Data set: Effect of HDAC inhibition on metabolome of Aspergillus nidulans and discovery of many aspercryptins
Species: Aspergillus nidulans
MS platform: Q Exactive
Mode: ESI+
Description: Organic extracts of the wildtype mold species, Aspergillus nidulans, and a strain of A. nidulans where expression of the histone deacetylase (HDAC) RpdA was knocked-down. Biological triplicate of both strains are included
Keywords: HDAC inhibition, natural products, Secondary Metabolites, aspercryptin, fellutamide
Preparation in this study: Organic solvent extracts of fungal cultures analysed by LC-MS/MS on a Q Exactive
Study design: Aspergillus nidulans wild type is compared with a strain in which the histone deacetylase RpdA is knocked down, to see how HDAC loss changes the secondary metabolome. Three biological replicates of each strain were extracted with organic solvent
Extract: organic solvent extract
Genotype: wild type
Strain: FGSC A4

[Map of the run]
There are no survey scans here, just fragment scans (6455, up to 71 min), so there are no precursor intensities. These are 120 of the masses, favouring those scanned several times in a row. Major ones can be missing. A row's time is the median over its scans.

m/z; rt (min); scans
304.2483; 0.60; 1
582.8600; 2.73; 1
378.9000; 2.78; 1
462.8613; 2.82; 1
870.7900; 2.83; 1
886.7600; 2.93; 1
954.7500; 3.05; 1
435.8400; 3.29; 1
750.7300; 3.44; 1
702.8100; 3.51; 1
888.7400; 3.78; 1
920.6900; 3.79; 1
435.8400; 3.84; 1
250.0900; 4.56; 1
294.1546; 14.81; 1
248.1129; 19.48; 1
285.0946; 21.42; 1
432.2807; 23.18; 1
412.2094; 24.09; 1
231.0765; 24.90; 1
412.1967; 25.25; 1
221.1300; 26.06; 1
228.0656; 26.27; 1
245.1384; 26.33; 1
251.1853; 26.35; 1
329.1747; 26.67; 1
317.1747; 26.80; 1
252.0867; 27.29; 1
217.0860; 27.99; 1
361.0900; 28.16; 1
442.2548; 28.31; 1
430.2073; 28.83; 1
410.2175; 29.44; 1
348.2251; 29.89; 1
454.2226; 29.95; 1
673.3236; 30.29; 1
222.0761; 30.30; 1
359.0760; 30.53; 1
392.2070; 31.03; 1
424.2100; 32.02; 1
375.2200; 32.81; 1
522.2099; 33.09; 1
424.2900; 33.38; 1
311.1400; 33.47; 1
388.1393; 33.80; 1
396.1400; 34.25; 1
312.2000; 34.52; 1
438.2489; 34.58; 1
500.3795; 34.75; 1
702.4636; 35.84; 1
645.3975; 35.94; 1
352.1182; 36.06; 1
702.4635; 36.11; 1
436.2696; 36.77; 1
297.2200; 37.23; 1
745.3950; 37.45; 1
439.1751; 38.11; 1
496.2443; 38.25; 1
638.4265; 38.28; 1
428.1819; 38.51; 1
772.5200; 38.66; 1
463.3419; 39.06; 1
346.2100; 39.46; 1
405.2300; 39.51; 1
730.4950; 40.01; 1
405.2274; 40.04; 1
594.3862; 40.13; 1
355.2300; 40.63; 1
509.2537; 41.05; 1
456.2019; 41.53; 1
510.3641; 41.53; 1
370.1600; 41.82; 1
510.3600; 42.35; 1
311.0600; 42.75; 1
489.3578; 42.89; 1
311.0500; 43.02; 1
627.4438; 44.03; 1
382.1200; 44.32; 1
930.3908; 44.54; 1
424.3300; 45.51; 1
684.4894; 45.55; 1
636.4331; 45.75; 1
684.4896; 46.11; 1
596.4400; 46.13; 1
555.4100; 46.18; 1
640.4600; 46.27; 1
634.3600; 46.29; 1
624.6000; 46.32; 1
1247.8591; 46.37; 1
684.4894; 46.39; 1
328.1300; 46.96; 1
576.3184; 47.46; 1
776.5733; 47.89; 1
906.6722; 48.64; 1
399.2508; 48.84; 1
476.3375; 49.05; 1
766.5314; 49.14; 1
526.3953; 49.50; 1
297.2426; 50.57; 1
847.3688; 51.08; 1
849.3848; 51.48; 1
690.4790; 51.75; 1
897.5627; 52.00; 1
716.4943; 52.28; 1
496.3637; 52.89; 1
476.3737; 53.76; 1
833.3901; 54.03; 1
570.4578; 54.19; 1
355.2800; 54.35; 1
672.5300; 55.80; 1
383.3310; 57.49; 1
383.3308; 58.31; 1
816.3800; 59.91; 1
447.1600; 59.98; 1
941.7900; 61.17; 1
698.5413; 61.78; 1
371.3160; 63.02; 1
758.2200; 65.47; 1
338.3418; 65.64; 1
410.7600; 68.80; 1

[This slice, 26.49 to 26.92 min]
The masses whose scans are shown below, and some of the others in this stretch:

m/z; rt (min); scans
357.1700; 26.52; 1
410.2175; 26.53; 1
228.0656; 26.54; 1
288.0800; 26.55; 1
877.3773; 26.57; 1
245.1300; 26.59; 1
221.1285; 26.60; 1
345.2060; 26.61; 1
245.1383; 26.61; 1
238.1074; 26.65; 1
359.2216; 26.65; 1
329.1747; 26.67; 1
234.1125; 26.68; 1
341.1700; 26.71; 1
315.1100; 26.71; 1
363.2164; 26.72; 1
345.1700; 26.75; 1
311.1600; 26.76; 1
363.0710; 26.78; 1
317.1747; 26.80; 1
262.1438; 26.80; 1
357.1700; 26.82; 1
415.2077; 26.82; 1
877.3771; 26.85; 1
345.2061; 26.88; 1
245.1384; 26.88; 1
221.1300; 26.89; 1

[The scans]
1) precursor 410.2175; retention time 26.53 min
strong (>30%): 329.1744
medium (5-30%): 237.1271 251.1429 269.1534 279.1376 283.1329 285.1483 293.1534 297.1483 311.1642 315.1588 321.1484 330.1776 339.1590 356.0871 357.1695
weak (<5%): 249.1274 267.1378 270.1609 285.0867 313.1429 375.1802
Ion C21H32NO7+, likely [M+NH4]+ of C21H28O7; structure open. (p = 0.94).
Peak formulas, by exact mass:
- 375.1802: C21H27O6+
- 357.1695: C21H25O5+
- 339.1590: C21H23O4+
- 329.1744: C20H25O4+
- 321.1484: C21H21O3+
- 315.1588: C19H23O4+
- 313.1429: C19H21O4+
- 311.1642: C20H23O3+
- 297.1483: C19H21O3+
- 293.1534: C20H21O2+
- 285.1483: C18H21O3+
- 283.1329: C18H19O3+
- 279.1376: C19H19O2+
- 269.1534: C18H21O2+
- 267.1378: C18H19O2+
- 251.1429: C18H19O+

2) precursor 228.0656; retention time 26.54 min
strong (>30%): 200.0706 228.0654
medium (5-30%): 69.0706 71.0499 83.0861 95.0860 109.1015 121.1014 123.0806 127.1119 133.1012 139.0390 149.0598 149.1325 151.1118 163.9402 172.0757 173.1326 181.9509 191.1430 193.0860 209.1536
Ion C13H10NO3+, likely [M+H]+ of C13H9NO3; structure open.

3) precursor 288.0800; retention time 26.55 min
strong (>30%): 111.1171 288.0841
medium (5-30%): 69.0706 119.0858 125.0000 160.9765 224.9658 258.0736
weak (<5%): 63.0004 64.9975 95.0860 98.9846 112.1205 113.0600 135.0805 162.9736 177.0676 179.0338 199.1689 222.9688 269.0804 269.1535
Fragments with one fitting formula: 119.0858 C9H11+, 95.0860 C7H11+, 69.0706 C5H9+. No formula scored well. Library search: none.

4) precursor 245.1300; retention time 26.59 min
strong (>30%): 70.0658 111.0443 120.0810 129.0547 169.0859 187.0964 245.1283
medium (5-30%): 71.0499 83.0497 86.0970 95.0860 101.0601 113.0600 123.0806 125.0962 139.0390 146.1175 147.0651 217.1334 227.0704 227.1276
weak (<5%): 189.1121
Fragments with one fitting formula: 120.0810 C8H10N+, 113.0600 C6H9O2+, 111.0443 C6H7O2+, 101.0601 C5H9O2+, 95.0860 C7H11+, 86.0970 C5H12N+, 83.0497 C5H7O+, 71.0499 C4H7O+, 70.0658 C4H8N+. No formula scored well. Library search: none.

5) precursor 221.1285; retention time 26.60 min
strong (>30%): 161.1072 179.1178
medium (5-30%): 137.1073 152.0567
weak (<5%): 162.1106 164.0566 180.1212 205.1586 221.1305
Ion C12H17N2O2+, likely [M+H]+ of C12H16N2O2; structure open. (p = 0.98).
Peak formulas, by exact mass:
- 221.1305: precursor
- 179.1178: C10H15N2O+
- 161.1072: C10H13N2+
- 137.1073: C8H13N2+

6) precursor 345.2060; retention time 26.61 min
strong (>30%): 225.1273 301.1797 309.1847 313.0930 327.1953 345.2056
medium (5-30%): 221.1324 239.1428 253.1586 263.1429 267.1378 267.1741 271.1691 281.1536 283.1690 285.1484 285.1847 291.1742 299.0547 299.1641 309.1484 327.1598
Composition C21H29O4+; not identified further. (p = 1.00).
Peak formulas, by exact mass:
- 345.2056: precursor
- 327.1953: C21H27O3+
- 309.1847: C21H25O2+
- 301.1797: C19H25O3+
- 299.1641: C19H23O3+
- 291.1742: C21H23O+
- 285.1847: C19H25O2+
- 285.1484: C18H21O3+
- 283.1690: C19H23O2+
- 281.1536: C19H21O2+
- 271.1691: C18H23O2+
- 267.1741: C19H23O+
- 267.1378: C18H19O2+
- 263.1429: C19H19O+
- 253.1586: C18H21O+
- 239.1428: C17H19O+
- 225.1273: C16H17O+

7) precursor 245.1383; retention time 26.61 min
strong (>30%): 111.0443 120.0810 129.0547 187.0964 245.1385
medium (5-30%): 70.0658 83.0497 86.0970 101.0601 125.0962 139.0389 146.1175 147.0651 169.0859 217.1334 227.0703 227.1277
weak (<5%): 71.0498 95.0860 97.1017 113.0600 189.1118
Losses from the precursor: H2O to 227.1277. Fragments with one fitting formula: 120.0810 C8H10N+, 113.0600 C6H9O2+, 111.0443 C6H7O2+, 101.0601 C5H9O2+, 97.1017 C7H13+, 95.0860 C7H11+, 86.0970 C5H12N+, 83.0497 C5H7O+, 71.0498 C4H7O+, 70.0658 C4H8N+. No formula scored well. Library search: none.

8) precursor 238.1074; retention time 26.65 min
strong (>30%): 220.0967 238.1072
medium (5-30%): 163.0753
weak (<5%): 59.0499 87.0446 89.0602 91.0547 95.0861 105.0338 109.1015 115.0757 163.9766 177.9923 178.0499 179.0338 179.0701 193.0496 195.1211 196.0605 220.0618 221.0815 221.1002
Composition C12H16NO4+; not identified further. (p = 1.00).
Peak formulas, by exact mass:
- 238.1072: precursor
- 220.0967: C12H14NO3+
- 193.0496: C10H9O4+
- 179.0338: C9H7O4+
- 163.0753: C10H11O2+
- 105.0338: C7H5O+
- 91.0547: C7H7+
- 59.0499: C3H7O+

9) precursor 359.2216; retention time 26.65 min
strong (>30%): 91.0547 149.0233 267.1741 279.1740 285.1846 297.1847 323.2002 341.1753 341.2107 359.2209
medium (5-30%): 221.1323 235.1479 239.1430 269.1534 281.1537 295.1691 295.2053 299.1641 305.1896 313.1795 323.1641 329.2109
Composition C22H31O4+; not identified further. (p = 0.98).
Peak formulas, by exact mass:
- 359.2209: precursor
- 341.2107: C22H29O3+
- 329.2109: C21H29O3+
- 323.2002: C22H27O2+
- 313.1795: C20H25O3+
- 305.1896: C22H25O+
- 299.1641: C19H23O3+
- 297.1847: C20H25O2+
- 295.2053: C21H27O+
- 295.1691: C20H23O2+
- 285.1846: C19H25O2+
- 281.1537: C19H21O2+
- 279.1740: C20H23O+
- 269.1534: C18H21O2+
- 267.1741: C19H23O+
- 239.1430: C17H19O+
- 149.0233: C8H5O3+
- 91.0547: C7H7+

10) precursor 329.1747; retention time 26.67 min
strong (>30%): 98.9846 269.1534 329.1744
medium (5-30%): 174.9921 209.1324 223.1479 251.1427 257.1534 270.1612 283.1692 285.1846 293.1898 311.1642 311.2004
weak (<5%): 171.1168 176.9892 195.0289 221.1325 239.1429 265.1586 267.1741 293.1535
Composition C20H25O4+; not identified further. (p = 0.99).
Peak formulas, by exact mass:
- 329.1744: precursor
- 311.1642: C20H23O3+
- 293.1535: C20H21O2+
- 285.1846: C19H25O2+
- 283.1692: C19H23O2+
- 270.1612: C18H22O2+•
- 269.1534: C18H21O2+
- 267.1741: C19H23O+
- 265.1586: C19H21O+
- 257.1534: C17H21O2+
- 251.1427: C18H19O+
- 239.1429: C17H19O+
- 223.1479: C17H19+
- 221.1325: C17H17+
- 209.1324: C16H17+
- 171.1168: C13H15+

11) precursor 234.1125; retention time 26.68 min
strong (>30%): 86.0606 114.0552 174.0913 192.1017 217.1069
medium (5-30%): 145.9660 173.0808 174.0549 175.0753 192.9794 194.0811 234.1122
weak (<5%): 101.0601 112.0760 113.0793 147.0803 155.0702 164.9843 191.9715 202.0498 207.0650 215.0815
Ion C13H16NO3+, likely [M+H]+ of C13H15NO3; structure open. (p = 0.98).
Peak formulas, by exact mass:
- 234.1122: precursor
- 194.0811: C10H12NO3+
- 192.1017: C11H14NO2+
- 175.0753: C11H11O2+
- 174.0913: C11H12NO+
- 174.0549: C10H8NO2+
- 147.0803: C10H11O+
- 114.0552: C5H8NO2+
- 112.0760: C6H10NO+
- 86.0606: C4H8NO+

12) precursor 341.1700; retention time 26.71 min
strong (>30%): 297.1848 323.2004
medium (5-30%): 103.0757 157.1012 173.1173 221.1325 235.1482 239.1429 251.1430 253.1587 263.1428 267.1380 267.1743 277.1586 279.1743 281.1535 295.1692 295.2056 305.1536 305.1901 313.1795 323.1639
Fragments with one fitting formula: 157.1012 C12H13+, 103.0757 C5H11O2+. No formula scored well. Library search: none.

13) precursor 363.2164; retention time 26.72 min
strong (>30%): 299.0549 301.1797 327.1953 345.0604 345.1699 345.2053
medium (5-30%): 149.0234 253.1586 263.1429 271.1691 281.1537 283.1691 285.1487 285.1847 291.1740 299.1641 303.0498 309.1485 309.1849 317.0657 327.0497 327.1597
Ion C21H31O5+, likely [M+H]+ of C21H30O5; structure open. (p = 0.79).
Peak formulas, by exact mass:
- 345.2053: C21H29O4+
- 327.1953: C21H27O3+
- 309.1849: C21H25O2+
- 301.1797: C19H25O3+
- 299.1641: C19H23O3+
- 291.1740: C21H23O+
- 285.1847: C19H25O2+
- 285.1487: C18H21O3+
- 283.1691: C19H23O2+
- 281.1537: C19H21O2+
- 271.1691: C18H23O2+
- 263.1429: C19H19O+
- 253.1586: C18H21O+
- 149.0234: C8H5O3+
Ranked candidates for C21H30O5 [M+H]+:
- CC12CCC(=O)C=C1CCC1C2C(=O)CC2(C)C1CCC2(O)C(O)CO, p=19%
- 6-Hydroxycorticosterone, CC12CCC(=O)C=C1C(O)CC1C2C(O)CC2(C)C(C(=O)CO)CCC12, p=8%
- 1alpha-Hydroxycorticosterone, CC12CC(O)C3C(CCC4=CC(=O)CC(O)C43C)C1CCC2C(=O)CO, p=8%
- Hydrocortisone, CC12CCC(=O)C=C1CCC1C2C(O)CC2(C)C1CCC2(O)C(=O)CO, p=7%
- other, p=58%

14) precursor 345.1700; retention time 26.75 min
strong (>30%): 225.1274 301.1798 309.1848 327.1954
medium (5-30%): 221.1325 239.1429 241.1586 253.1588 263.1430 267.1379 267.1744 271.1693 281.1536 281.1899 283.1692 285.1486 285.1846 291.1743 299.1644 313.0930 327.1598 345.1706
Composition C20H25O5+; not identified further. (p = 1.00).
Peak formulas, by exact mass:
- 345.1706: precursor
- 327.1598: C20H23O4+
- 301.1798: C19H25O3+
- 299.1644: C19H23O3+
- 285.1486: C18H21O3+
- 283.1692: C19H23O2+
- 281.1536: C19H21O2+
- 271.1693: C18H23O2+
- 267.1744: C19H23O+
- 267.1379: C18H19O2+
- 263.1430: C19H19O+
- 253.1588: C18H21O+
- 241.1586: C17H21O+
- 239.1429: C17H19O+
- 225.1274: C16H17O+
- 221.1325: C17H17+

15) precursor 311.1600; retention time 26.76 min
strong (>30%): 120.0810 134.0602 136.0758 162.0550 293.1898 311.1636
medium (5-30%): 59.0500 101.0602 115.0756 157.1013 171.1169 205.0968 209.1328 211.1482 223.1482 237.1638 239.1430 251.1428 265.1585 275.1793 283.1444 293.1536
Best ion formula, uncertain: C15H23N2O5+. (p = 0.65).
Peak formulas, by exact mass:
- 311.1636: precursor
- 205.0968: C11H13N2O2+
- 171.1169: C13H15+
- 162.0550: C9H8NO2+
- 157.1013: C12H13+
- 136.0758: C8H10NO+
- 134.0602: C8H8NO+
- 120.0810: C8H10N+
- 115.0756: C6H11O2+
- 101.0602: C5H9O2+
- 59.0500: C3H7O+

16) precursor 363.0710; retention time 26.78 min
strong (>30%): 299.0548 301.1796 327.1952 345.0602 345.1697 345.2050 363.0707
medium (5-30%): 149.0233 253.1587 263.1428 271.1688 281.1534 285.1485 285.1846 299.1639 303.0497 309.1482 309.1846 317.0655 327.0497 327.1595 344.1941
Composition C17H15O9+; not identified further. Much of the strong signal is not assigned to this ion.

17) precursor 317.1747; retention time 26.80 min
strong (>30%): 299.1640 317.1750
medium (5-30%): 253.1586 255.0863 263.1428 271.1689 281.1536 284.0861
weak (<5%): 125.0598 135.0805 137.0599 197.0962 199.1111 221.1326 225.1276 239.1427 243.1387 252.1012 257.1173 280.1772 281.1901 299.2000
Composition C19H25O4+; not identified further. (p = 0.99).
Peak formulas, by exact mass:
- 317.1750: precursor
- 299.1640: C19H23O3+
- 281.1536: C19H21O2+
- 271.1689: C18H23O2+
- 263.1428: C19H19O+
- 257.1173: C16H17O3+
- 253.1586: C18H21O+
- 243.1387: C16H19O2+
- 239.1427: C17H19O+
- 225.1276: C16H17O+
- 221.1326: C17H17+
- 197.0962: C14H13O+
- 137.0599: C8H9O2+
- 135.0805: C9H11O+
- 125.0598: C7H9O2+

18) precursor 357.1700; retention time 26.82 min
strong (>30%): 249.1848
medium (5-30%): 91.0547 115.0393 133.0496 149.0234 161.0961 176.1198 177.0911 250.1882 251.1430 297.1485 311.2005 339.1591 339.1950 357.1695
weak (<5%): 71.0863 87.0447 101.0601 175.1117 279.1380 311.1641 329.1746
Composition C21H25O5+; not identified further.

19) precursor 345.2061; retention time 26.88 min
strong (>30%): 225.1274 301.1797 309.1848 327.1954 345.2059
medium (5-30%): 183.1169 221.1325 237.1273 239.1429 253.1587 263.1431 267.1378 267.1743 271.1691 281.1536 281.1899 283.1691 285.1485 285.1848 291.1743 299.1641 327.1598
Composition C21H29O4+; not identified further. (p = 1.00).
Peak formulas, by exact mass:
- 345.2059: precursor
- 327.1954: C21H27O3+
- 309.1848: C21H25O2+
- 301.1797: C19H25O3+
- 299.1641: C19H23O3+
- 291.1743: C21H23O+
- 285.1848: C19H25O2+
- 285.1485: C18H21O3+
- 283.1691: C19H23O2+
- 281.1899: C20H25O+
- 281.1536: C19H21O2+
- 271.1691: C18H23O2+
- 267.1743: C19H23O+
- 267.1378: C18H19O2+
- 263.1431: C19H19O+
- 253.1587: C18H21O+
- 239.1429: C17H19O+
- 225.1274: C16H17O+
- 183.1169: C14H15+

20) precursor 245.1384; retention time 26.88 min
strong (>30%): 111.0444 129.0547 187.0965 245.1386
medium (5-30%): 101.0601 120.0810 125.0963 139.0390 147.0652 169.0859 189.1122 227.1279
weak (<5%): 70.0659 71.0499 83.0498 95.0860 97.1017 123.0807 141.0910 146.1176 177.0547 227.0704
Level 4: C12H20O5 | [M+H]+.
Peak formulas, by exact mass:
- 245.1386: precursor
- 227.1279: C12H19O4+
- 189.1122: C9H17O4+
- 187.0965: C9H15O4+
- 169.0859: C9H13O3+
- 147.0652: C6H11O4+
- 141.0910: C8H13O2+
- 129.0547: C6H9O3+
- 125.0963: C8H13O+
- 123.0807: C8H11O+
- 111.0444: C6H7O2+
- 101.0601: C5H9O2+
- 97.1017: C7H13+
- 95.0860: C7H11+
- 83.0498: C5H7O+
- 71.0499: C4H7O+

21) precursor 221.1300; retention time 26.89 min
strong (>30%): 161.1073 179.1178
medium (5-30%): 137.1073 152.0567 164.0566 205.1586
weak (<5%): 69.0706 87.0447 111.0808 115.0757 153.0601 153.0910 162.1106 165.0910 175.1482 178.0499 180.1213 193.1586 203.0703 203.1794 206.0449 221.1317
Ion C12H17N2O2+, likely [M+H]+ of C12H16N2O2; structure open. (p = 0.95).
Peak formulas, by exact mass:
- 179.1178: C10H15N2O+
- 161.1073: C10H13N2+
- 137.1073: C8H13N2+

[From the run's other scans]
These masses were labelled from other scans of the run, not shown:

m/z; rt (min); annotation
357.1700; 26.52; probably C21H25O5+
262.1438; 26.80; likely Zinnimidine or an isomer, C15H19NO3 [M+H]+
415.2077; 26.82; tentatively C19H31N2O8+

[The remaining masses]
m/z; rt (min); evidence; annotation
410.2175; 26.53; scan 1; probably C21H28O7 [M+NH4]+
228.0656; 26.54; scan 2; probably C13H9NO3 [M+H]+
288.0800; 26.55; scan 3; no label
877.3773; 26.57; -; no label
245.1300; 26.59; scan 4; no label
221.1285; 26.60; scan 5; probably C12H16N2O2 [M+H]+
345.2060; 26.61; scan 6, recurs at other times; C21H29O4+ (perhaps background, or a peak's tail)
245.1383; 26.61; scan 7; no label
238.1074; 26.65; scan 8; C12H16NO4+
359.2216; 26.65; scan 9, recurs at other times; C22H31O4+ (perhaps background, or a peak's tail)
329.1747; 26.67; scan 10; C20H25O4+
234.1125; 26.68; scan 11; probably C13H15NO3 [M+H]+
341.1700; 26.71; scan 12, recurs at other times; no label (perhaps background, or a peak's tail)
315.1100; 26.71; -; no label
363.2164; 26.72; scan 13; probably C21H30O5 [M+H]+
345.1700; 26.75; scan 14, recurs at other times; C20H25O5+ (perhaps background, or a peak's tail)
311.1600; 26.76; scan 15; tentatively C15H23N2O5+
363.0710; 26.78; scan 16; probably C17H15O9+ (the spectrum may be mixed)
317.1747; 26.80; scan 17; C19H25O4+
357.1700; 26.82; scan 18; probably C21H25O5+
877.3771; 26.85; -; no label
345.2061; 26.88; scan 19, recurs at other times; C21H29O4+ (perhaps background, or a peak's tail)
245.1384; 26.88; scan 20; probably C12H20O5 [M+H]+
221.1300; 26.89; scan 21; probably C12H16N2O2 [M+H]+